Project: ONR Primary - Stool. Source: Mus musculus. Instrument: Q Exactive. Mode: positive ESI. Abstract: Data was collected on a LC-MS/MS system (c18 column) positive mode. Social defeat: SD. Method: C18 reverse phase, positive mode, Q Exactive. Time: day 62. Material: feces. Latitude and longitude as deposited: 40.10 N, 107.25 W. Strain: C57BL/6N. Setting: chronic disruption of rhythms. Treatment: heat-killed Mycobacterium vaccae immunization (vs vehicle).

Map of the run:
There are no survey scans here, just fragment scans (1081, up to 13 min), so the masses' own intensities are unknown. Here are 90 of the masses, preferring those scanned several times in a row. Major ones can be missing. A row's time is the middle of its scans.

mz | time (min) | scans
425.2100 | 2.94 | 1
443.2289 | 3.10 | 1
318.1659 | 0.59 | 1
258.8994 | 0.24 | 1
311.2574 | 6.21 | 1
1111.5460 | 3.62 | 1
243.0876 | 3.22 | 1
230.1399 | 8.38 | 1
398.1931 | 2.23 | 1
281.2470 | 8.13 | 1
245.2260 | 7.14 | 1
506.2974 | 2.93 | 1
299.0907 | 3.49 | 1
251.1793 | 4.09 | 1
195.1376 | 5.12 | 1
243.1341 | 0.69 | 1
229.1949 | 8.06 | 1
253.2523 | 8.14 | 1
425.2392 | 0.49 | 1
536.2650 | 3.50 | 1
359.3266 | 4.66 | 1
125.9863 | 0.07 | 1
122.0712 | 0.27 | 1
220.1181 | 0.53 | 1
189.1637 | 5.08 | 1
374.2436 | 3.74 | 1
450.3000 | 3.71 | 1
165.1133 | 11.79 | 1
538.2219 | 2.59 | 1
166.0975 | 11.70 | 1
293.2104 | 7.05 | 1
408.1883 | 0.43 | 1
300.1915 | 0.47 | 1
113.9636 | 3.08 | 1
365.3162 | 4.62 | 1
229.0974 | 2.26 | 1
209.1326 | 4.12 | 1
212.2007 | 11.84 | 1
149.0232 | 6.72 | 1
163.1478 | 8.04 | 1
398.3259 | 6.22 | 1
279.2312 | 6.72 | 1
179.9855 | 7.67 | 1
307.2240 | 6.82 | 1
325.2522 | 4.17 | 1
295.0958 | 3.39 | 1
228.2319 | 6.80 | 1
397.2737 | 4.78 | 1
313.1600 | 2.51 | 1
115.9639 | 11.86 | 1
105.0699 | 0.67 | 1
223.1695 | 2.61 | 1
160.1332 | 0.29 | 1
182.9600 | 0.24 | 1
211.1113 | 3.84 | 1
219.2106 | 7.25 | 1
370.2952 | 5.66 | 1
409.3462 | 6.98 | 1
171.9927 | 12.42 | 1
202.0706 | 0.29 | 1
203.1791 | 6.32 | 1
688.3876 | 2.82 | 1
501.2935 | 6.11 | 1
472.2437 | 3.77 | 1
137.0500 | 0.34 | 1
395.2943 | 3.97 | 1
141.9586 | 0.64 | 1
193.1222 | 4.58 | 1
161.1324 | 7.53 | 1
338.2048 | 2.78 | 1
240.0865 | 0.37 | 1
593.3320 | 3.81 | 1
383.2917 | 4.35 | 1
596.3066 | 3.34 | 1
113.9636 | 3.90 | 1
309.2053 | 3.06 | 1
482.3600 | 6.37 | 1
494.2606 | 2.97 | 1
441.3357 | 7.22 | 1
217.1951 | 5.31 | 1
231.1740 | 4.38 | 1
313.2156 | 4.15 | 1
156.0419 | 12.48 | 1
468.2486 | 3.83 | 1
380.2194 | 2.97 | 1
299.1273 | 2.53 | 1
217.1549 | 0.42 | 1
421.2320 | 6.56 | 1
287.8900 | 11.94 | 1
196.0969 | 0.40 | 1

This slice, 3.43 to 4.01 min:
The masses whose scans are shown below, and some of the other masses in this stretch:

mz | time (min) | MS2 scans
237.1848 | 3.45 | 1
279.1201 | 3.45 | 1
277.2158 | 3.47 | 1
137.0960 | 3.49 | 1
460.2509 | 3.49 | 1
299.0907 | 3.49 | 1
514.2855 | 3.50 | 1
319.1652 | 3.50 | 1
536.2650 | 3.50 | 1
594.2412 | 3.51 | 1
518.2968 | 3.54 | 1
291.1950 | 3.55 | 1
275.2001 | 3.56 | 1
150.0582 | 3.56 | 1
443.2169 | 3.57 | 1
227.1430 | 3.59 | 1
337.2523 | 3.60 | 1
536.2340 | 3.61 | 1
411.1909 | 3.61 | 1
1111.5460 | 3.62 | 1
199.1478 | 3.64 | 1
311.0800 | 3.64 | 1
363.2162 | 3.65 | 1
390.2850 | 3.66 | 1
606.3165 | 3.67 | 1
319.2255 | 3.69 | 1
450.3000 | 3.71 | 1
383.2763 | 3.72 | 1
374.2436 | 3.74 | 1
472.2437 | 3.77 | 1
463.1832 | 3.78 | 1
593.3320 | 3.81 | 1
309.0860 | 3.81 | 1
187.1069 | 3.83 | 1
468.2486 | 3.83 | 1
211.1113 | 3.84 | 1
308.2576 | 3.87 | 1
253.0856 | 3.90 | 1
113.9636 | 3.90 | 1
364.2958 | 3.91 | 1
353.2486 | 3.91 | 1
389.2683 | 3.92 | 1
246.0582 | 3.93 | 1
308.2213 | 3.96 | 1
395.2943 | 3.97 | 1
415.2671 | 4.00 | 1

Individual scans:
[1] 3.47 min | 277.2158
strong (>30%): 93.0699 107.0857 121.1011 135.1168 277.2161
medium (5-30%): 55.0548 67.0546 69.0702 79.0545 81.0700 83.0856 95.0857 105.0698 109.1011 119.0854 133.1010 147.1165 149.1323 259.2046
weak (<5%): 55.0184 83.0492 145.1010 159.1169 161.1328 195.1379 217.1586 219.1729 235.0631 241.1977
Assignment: The ion is C18H29O2+. Class: Fatty Acyls.
Fragment ions:
277.2161: C18H29O2+ (precursor)
259.2046: C18H27O+ (loss of H2O)
217.1586: C15H21O+ (loss of C3H8O)
195.1379: C12H19O2+ (loss of C6H10)
161.1328: C12H17+ (loss of C6H12O2)
159.1169: C12H15+ (loss of C6H14O2)
149.1323: C11H17+ (loss of C7H12O2)
147.1165: C11H15+ (loss of C7H14O2)
145.1010: C11H13+ (loss of C7H16O2)
135.1168: C10H15+ (loss of C8H14O2)
133.1010: C10H13+ (loss of C8H16O2)
121.1011: C9H13+ (loss of C9H16O2)
119.0854: C9H11+ (loss of C9H18O2)
109.1011: C8H13+ (loss of C10H16O2)
107.0857: C8H11+ (loss of C10H18O2)
105.0698: C8H9+ (loss of C10H20O2)
95.0857: C7H11+ (loss of C11H18O2)
93.0699: C7H9+ (loss of C11H20O2)
83.0856: C6H11+ (loss of C12H18O2)
83.0492: C5H7O+ (loss of C13H22O)
81.0700: C6H9+ (loss of C12H20O2)
79.0545: C6H7+ (loss of C12H22O2)
69.0702: C5H9+
67.0546: C5H7+
55.0548: C4H7+
55.0184: C3H3O+

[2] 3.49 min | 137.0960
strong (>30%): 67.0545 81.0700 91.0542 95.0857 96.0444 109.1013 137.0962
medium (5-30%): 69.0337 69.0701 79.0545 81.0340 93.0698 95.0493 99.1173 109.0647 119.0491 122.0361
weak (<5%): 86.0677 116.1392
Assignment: The ion is C9H13O+.
Fragment ions:
137.0962: C9H13O+ (precursor)
109.1013: C8H13+ (loss of CO)
109.0647: C7H9O+ (loss of C2H4)
95.0857: C7H11+ (loss of C2H2O)
95.0493: C6H7O+ (loss of C3H6)
93.0698: C7H9+ (loss of C2H4O)
91.0542: C7H7+ (loss of C2H6O)
81.0700: C6H9+ (loss of C3H4O)
81.0340: C5H5O+ (loss of C4H8)
79.0545: C6H7+ (loss of C3H6O)
69.0701: C5H9+ (loss of C4H4O)
69.0337: C4H5O+ (loss of C5H8)
67.0545: C5H7+ (loss of C4H6O)

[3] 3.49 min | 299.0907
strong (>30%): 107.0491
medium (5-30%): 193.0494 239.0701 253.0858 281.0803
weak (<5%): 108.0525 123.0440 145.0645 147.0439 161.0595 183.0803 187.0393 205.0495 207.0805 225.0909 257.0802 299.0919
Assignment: The ion is C17H15O5+.
Fragment ions:
299.0919: C17H15O5+ (precursor)
281.0803: C17H13O4+ (loss of H2O)
253.0858: C16H13O3+ (loss of CH2O2)
239.0701: C15H11O3+ (loss of C2H4O2)
193.0494: C10H9O4+ (loss of C7H6O)
187.0393: C11H7O3+ (loss of C6H8O2)
161.0595: C10H9O2+ (loss of C7H6O3)
107.0491: C7H7O+ (loss of C10H8O4)

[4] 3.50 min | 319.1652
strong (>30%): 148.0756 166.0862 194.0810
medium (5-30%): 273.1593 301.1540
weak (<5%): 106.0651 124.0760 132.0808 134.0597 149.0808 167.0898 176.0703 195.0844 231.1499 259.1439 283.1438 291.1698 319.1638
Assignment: C17H23N2O4+; most likely C17H22N2O4 as [M+H]+. No structure assigned.
Fragment ions:
319.1638: C17H23N2O4+ (precursor)
301.1540: C17H21N2O3+ (loss of H2O)
273.1593: C16H21N2O2+ (loss of CH2O2)
231.1499: C14H19N2O+ (loss of C3H4O3)
194.0810: C10H12NO3+ (loss of C7H11NO)
166.0862: C9H12NO2+ (loss of C8H11NO2)
148.0756: C9H10NO+ (loss of C8H13NO3)
124.0760: C7H10NO+ (loss of C10H13NO3)

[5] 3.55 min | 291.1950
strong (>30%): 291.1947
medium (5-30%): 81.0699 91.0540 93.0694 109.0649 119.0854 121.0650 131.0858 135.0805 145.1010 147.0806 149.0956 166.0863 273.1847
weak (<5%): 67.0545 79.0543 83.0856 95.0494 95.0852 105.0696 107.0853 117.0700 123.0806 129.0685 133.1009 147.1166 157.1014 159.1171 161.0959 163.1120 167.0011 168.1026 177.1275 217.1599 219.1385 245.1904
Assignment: The ion is C18H27O3+.
Fragment ions:
291.1947: C18H27O3+ (precursor)
273.1847: C18H25O2+ (loss of H2O)
245.1904: C17H25O+ (loss of CH2O2)
219.1385: C14H19O2+ (loss of C4H8O)
177.1275: C12H17O+ (loss of C6H10O2)
163.1120: C11H15O+ (loss of C7H12O2)
161.0959: C11H13O+ (loss of C7H14O2)
159.1171: C12H15+ (loss of C6H12O3)
157.1014: C12H13+ (loss of C6H14O3)
149.0956: C10H13O+ (loss of C8H14O2)
147.1166: C11H15+ (loss of C7H12O3)
147.0806: C10H11O+ (loss of C8H16O2)
145.1010: C11H13+ (loss of C7H14O3)
135.0805: C9H11O+ (loss of C9H16O2)
133.1009: C10H13+ (loss of C8H14O3)
131.0858: C10H11+ (loss of C8H16O3)
123.0806: C8H11O+ (loss of C10H16O2)
121.0650: C8H9O+ (loss of C10H18O2)
119.0854: C9H11+ (loss of C9H16O3)
117.0700: C9H9+ (loss of C9H18O3)
109.0649: C7H9O+ (loss of C11H18O2)
107.0853: C8H11+ (loss of C10H16O3)
105.0696: C8H9+ (loss of C10H18O3)
95.0852: C7H11+ (loss of C11H16O3)
95.0494: C6H7O+ (loss of C12H20O2)
93.0694: C7H9+ (loss of C11H18O3)
91.0540: C7H7+
83.0856: C6H11+
81.0699: C6H9+
79.0543: C6H7+
67.0545: C5H7+

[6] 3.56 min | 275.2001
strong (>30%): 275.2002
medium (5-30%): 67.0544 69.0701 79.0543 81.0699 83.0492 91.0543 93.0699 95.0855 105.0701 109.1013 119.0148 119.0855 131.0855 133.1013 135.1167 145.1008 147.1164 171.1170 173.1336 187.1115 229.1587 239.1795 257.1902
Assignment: The ion is C18H27O2+.
Fragment ions:
275.2002: C18H27O2+ (precursor)
257.1902: C18H25O+ (loss of H2O)
239.1795: C18H23+ (loss of 2 H2O)
229.1587: C16H21O+ (loss of C2H6O)
187.1115: C13H15O+ (loss of C5H12O)
171.1170: C13H15+ (loss of C5H12O2)
147.1164: C11H15+ (loss of C7H12O2)
145.1008: C11H13+ (loss of C7H14O2)
135.1167: C10H15+ (loss of C8H12O2)
133.1013: C10H13+ (loss of C8H14O2)
131.0855: C10H11+ (loss of C8H16O2)
119.0855: C9H11+ (loss of C9H16O2)
109.1013: C8H13+ (loss of C10H14O2)
105.0701: C8H9+ (loss of C10H18O2)
95.0855: C7H11+ (loss of C11H16O2)
93.0699: C7H9+ (loss of C11H18O2)
91.0543: C7H7+ (loss of C11H20O2)
83.0492: C5H7O+ (loss of C13H20O)
81.0699: C6H9+ (loss of C12H18O2)
79.0543: C6H7+ (loss of C12H20O2)
69.0701: C5H9+
67.0544: C5H7+

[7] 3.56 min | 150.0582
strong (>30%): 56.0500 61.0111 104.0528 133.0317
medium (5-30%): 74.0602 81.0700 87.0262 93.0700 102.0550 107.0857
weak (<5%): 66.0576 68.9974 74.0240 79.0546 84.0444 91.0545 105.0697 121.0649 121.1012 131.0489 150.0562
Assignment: [M+H]+, C5H11NO2S, O=C(O)C(N)CCSC, Methionine [level 2].
Fragment ions:
133.0317: C5H9O2S+ (loss of NH3)
104.0528: C4H10NS+ (loss of CH2O2)
102.0550: C4H8NO2+ (loss of CH4S)
87.0262: C4H7S+ (loss of CH5NO2)
84.0444: C4H6NO+
74.0602: C3H8NO+ (loss of C2H4OS)
74.0240: C2H4NO2+ (loss of C3H8S)
61.0111: C2H5S+ (loss of C3H7NO2)
56.0500: C3H6N+ (loss of C2H6O2S)

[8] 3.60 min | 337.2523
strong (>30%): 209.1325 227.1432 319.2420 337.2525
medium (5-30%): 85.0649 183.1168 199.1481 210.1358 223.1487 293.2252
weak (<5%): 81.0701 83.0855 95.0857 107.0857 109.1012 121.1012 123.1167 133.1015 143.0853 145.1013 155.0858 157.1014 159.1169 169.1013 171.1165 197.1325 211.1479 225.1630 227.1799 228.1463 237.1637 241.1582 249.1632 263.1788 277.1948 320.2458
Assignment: Tentative composition C24H33O+.
Fragment ions:
337.2525: C24H33O+ (precursor)
319.2420: C24H31+ (loss of H2O)
293.2252: C22H29+ (loss of C2H4O)
237.1637: C18H21+ (loss of C6H12O)
227.1432: C16H19O+ (loss of C8H14)
225.1630: C17H21+ (loss of C7H12O)
223.1487: C17H19+ (loss of C7H14O)
211.1479: C16H19+ (loss of C8H14O)
209.1325: C16H17+ (loss of C8H16O)
199.1481: C15H19+ (loss of C9H14O)
183.1168: C14H15+ (loss of C10H18O)
171.1165: C13H15+ (loss of C11H18O)
157.1014: C12H13+ (loss of C12H20O)
85.0649: C5H9O+
81.0701: C6H9+

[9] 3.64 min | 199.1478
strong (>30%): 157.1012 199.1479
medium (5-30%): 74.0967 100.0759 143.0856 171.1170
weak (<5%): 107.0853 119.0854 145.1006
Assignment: The ion is C15H19+.
Fragment ions:
199.1479: C15H19+ (precursor)
171.1170: C13H15+ (loss of C2H4)
157.1012: C12H13+ (loss of C3H6)
145.1006: C11H13+ (loss of C4H6)
143.0856: C11H11+ (loss of C4H8)
119.0854: C9H11+ (loss of C6H8)
107.0853: C8H11+ (loss of C7H8)

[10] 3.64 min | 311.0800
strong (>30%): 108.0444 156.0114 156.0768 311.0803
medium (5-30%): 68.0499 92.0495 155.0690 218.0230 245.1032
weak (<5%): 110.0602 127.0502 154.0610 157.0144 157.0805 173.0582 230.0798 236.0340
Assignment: [M+H]+, C12H14N4O4S, O(C)c1nc(NS(=O)(=O)c2ccc(N)cc2)cc(OC)n1, Sulfadimethoxine [level 2] Ambiguous: Sulfadoxine (COc1ncnc(NS(=O)(=O)c2ccc(N)cc2)c1OC) fits too. Class: Benzenoids / Benzene and substituted derivatives.
Fragment ions:
311.0803: C12H15N4O4S+ (precursor)
245.1032: C12H13N4O2+ (loss of H2O2S)
218.0230: C6H8N3O4S+ (loss of C6H7N)
156.0768: C6H10N3O2+ (loss of C6H5NO2S)
156.0114: C6H6NO2S+ (loss of C6H9N3O2)
154.0610: C6H8N3O2+ (loss of C6H7NO2S)
127.0502: C5H7N2O2+ (loss of C7H8N2O2S)
110.0602: C6H8NO+
108.0444: C6H6NO+
92.0495: C6H6N+

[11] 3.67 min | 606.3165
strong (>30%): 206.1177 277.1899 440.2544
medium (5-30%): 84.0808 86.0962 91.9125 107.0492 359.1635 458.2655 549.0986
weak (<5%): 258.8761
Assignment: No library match. Formula candidates: C34H44N3O7+ 0.13. Low-mass fragments fit 107.0492 C7H7O+, 86.0962 C5H12N+, 84.0808 C5H10N+.

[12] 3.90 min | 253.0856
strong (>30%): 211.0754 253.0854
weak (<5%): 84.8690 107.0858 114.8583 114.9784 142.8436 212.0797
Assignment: C16H13O3+; most likely C16H12O3 as [M+H]+. No structure assigned.
Fragment ions:
253.0854: C16H13O3+ (precursor)
211.0754: C14H11O2+ (loss of C2H2O)

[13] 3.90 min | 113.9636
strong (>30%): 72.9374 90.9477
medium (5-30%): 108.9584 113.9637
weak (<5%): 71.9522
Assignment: Likely iron adduct ion: FeC2H4NO+.

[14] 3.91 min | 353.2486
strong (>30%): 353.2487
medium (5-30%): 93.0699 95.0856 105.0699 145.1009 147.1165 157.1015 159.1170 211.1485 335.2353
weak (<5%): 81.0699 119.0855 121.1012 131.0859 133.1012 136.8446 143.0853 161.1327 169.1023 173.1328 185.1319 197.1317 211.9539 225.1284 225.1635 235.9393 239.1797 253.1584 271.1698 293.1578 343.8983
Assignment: Tentative composition C24H33O2+. Possibly formed in the source.
Fragment ions:
353.2487: C24H33O2+ (precursor)
271.1698: C18H23O2+ (loss of C6H10)
253.1584: C18H21O+ (loss of C6H12O)
239.1797: C18H23+ (loss of C6H10O2)
225.1635: C17H21+ (loss of C7H12O2)
225.1284: C16H17O+ (loss of C8H16O)
211.1485: C16H19+ (loss of C8H14O2)
197.1317: C15H17+ (loss of C9H16O2)
185.1319: C14H17+ (loss of C10H16O2)
173.1328: C13H17+ (loss of C11H16O2)
161.1327: C12H17+ (loss of C12H16O2)
159.1170: C12H15+ (loss of C12H18O2)
157.1015: C12H13+ (loss of C12H20O2)
147.1165: C11H15+
145.1009: C11H13+
143.0853: C11H11+
133.1012: C10H13+
131.0859: C10H11+
121.1012: C9H13+
119.0855: C9H11+
105.0699: C8H9+
95.0856: C7H11+
93.0699: C7H9+
81.0699: C6H9+

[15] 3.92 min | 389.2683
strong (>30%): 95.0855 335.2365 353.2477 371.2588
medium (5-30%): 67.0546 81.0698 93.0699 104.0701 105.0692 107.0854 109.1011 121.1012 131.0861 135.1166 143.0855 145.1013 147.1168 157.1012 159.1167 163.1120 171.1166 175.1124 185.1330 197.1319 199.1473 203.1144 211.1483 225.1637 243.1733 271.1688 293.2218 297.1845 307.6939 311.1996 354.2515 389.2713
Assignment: C24H37O4+; most likely C24H40O6 as [M+H-2H2O]+. No structure assigned.
Fragment ions:
389.2713: C24H37O4+ (precursor)
371.2588: C24H35O3+ (loss of H2O)
353.2477: C24H33O2+ (loss of 2 H2O)
335.2365: C24H31O+ (loss of 3 H2O)
311.1996: C21H27O2+
271.1688: C18H23O2+ (loss of C6H14O2)
243.1733: C17H23O+ (loss of C7H14O3)
225.1637: C17H21+ (loss of C7H16O4)
211.1483: C16H19+ (loss of C8H18O4)
199.1473: C15H19+ (loss of C9H18O4)
197.1319: C15H17+ (loss of C9H20O4)
185.1330: C14H17+
175.1124: C12H15O+
171.1166: C13H15+
163.1120: C11H15O+
159.1167: C12H15+
157.1012: C12H13+
147.1168: C11H15+
145.1013: C11H13+
143.0855: C11H11+
135.1166: C10H15+
131.0861: C10H11+
121.1012: C9H13+
109.1011: C8H13+
107.0854: C8H11+
105.0692: C8H9+
95.0855: C7H11+
93.0699: C7H9+
81.0698: C6H9+
67.0546: C5H7+
Ranked candidates:
3beta,7alpha,12alpha-Trihydroxychol-5-en-24-oic Acid, CC(CCC(=O)O)C1CCC2C3C(O)C=C4CC(O)CCC4(C)C3CC(O)C12C as [M+H-H2O]+, p=0.11
CC(CCC(=O)O)C1CCC2C3C(O)C(O)C4CC(O)CCC4(C)C3CC(O)C12C as [M+H-2H2O]+, p=0.05
CC(CCC(=O)O)C1CCC2C3C(=O)C(O)C4CC(O)CCC4(C)C3CCC12C as [M+H-H2O]+, p=0.04
something else, p=0.80

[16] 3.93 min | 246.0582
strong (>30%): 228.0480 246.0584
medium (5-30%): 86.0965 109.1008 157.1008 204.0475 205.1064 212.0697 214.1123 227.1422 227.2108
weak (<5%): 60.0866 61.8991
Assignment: Tentative composition C13H12NO2S+.
Fragment ions:
246.0584: C13H12NO2S+ (precursor)
228.0480: C13H10NOS+ (loss of H2O)
212.0697: C13H10NO2+ (loss of H2S)
204.0475: C11H10NOS+ (loss of C2H2O)

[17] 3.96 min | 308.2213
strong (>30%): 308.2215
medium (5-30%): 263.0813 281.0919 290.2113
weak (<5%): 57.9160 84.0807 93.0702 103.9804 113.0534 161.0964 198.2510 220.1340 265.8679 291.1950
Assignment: The ion is C18H30NO3+. This scan alone may not settle the call.

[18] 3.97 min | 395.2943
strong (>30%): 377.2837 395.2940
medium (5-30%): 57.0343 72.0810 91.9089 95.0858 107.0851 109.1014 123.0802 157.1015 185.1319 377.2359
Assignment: [M+H-H2O]+ of C27H40O3; best candidate, uncertain: Calcipotriol, C=C1C(=CC=C2CCCC3(C)C2CCC3C(C)C=CC(O)C2CC2)CC(O)CC1O.
Fragment ions:
395.2940: C27H39O2+ (precursor)
377.2837: C27H37O+ (loss of H2O)
185.1319: C14H17+
157.1015: C12H13+
123.0802: C8H11O+
109.1014: C8H13+
107.0851: C8H11+
95.0858: C7H11+
57.0343: C3H5O+
Ranked candidates:
Calcipotriol, C=C1C(=CC=C2CCCC3(C)C2CCC3C(C)C=CC(O)C2CC2)CC(O)CC1O as [M+H-H2O]+, p=0.64
C=C1C(=CC=C2CCCC3(C)C(C(C)CC#CC(C)(C)O)=CCC23)CCCC1O as [M+H]+, p=0.07
CC(C)(O)C#CCC1(C2=CCC3C(=CC=C4CCCC(O)C4)CCCC23C)CC1 as [M+H]+, p=0.03
something else, p=0.26

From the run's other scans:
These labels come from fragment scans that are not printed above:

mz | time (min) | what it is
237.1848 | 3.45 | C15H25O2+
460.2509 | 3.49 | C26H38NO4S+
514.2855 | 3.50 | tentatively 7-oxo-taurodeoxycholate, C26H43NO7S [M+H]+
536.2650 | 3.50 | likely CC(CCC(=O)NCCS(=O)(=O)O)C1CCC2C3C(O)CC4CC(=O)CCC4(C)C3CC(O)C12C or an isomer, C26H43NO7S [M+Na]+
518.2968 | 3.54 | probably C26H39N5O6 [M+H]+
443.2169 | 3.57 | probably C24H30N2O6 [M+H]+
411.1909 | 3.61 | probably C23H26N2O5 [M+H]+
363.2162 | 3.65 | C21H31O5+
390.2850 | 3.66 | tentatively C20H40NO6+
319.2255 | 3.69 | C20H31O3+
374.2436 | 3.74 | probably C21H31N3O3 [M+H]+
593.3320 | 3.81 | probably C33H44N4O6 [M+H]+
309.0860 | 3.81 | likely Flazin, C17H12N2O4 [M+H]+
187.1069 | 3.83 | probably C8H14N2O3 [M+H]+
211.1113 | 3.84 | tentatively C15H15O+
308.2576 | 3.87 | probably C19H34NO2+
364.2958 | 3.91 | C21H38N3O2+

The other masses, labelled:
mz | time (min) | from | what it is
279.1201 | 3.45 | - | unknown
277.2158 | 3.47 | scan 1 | C18H29O2+
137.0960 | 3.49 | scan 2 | C9H13O+
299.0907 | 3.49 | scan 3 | C17H15O5+
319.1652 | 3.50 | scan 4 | probably C17H22N2O4 [M+H]+
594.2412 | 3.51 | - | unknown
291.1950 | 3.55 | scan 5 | C18H27O3+
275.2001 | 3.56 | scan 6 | C18H27O2+
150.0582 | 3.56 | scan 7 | putatively Methionine, C5H11NO2S [M+H]+
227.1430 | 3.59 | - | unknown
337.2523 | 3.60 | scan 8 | tentatively C24H33O+
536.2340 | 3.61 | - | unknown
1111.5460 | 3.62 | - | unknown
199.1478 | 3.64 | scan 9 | C15H19+
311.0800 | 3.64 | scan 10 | putatively Sulfadimethoxine or an isomer, C12H14N4O4S [M+H]+, often an added standard
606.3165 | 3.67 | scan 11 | unknown
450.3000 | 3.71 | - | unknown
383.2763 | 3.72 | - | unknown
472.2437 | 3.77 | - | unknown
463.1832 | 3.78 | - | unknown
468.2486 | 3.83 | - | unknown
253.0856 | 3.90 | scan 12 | probably C16H12O3 [M+H]+
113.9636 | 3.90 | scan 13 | probably an iron adduct ion
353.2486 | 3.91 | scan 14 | tentatively C24H33O2+
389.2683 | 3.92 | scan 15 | probably C24H40O6 [M+H-2H2O]+
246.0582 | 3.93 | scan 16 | tentatively C13H12NO2S+
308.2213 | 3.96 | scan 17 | probably C18H30NO3+
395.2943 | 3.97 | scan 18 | tentatively Calcipotriol, C27H40O3 [M+H-H2O]+
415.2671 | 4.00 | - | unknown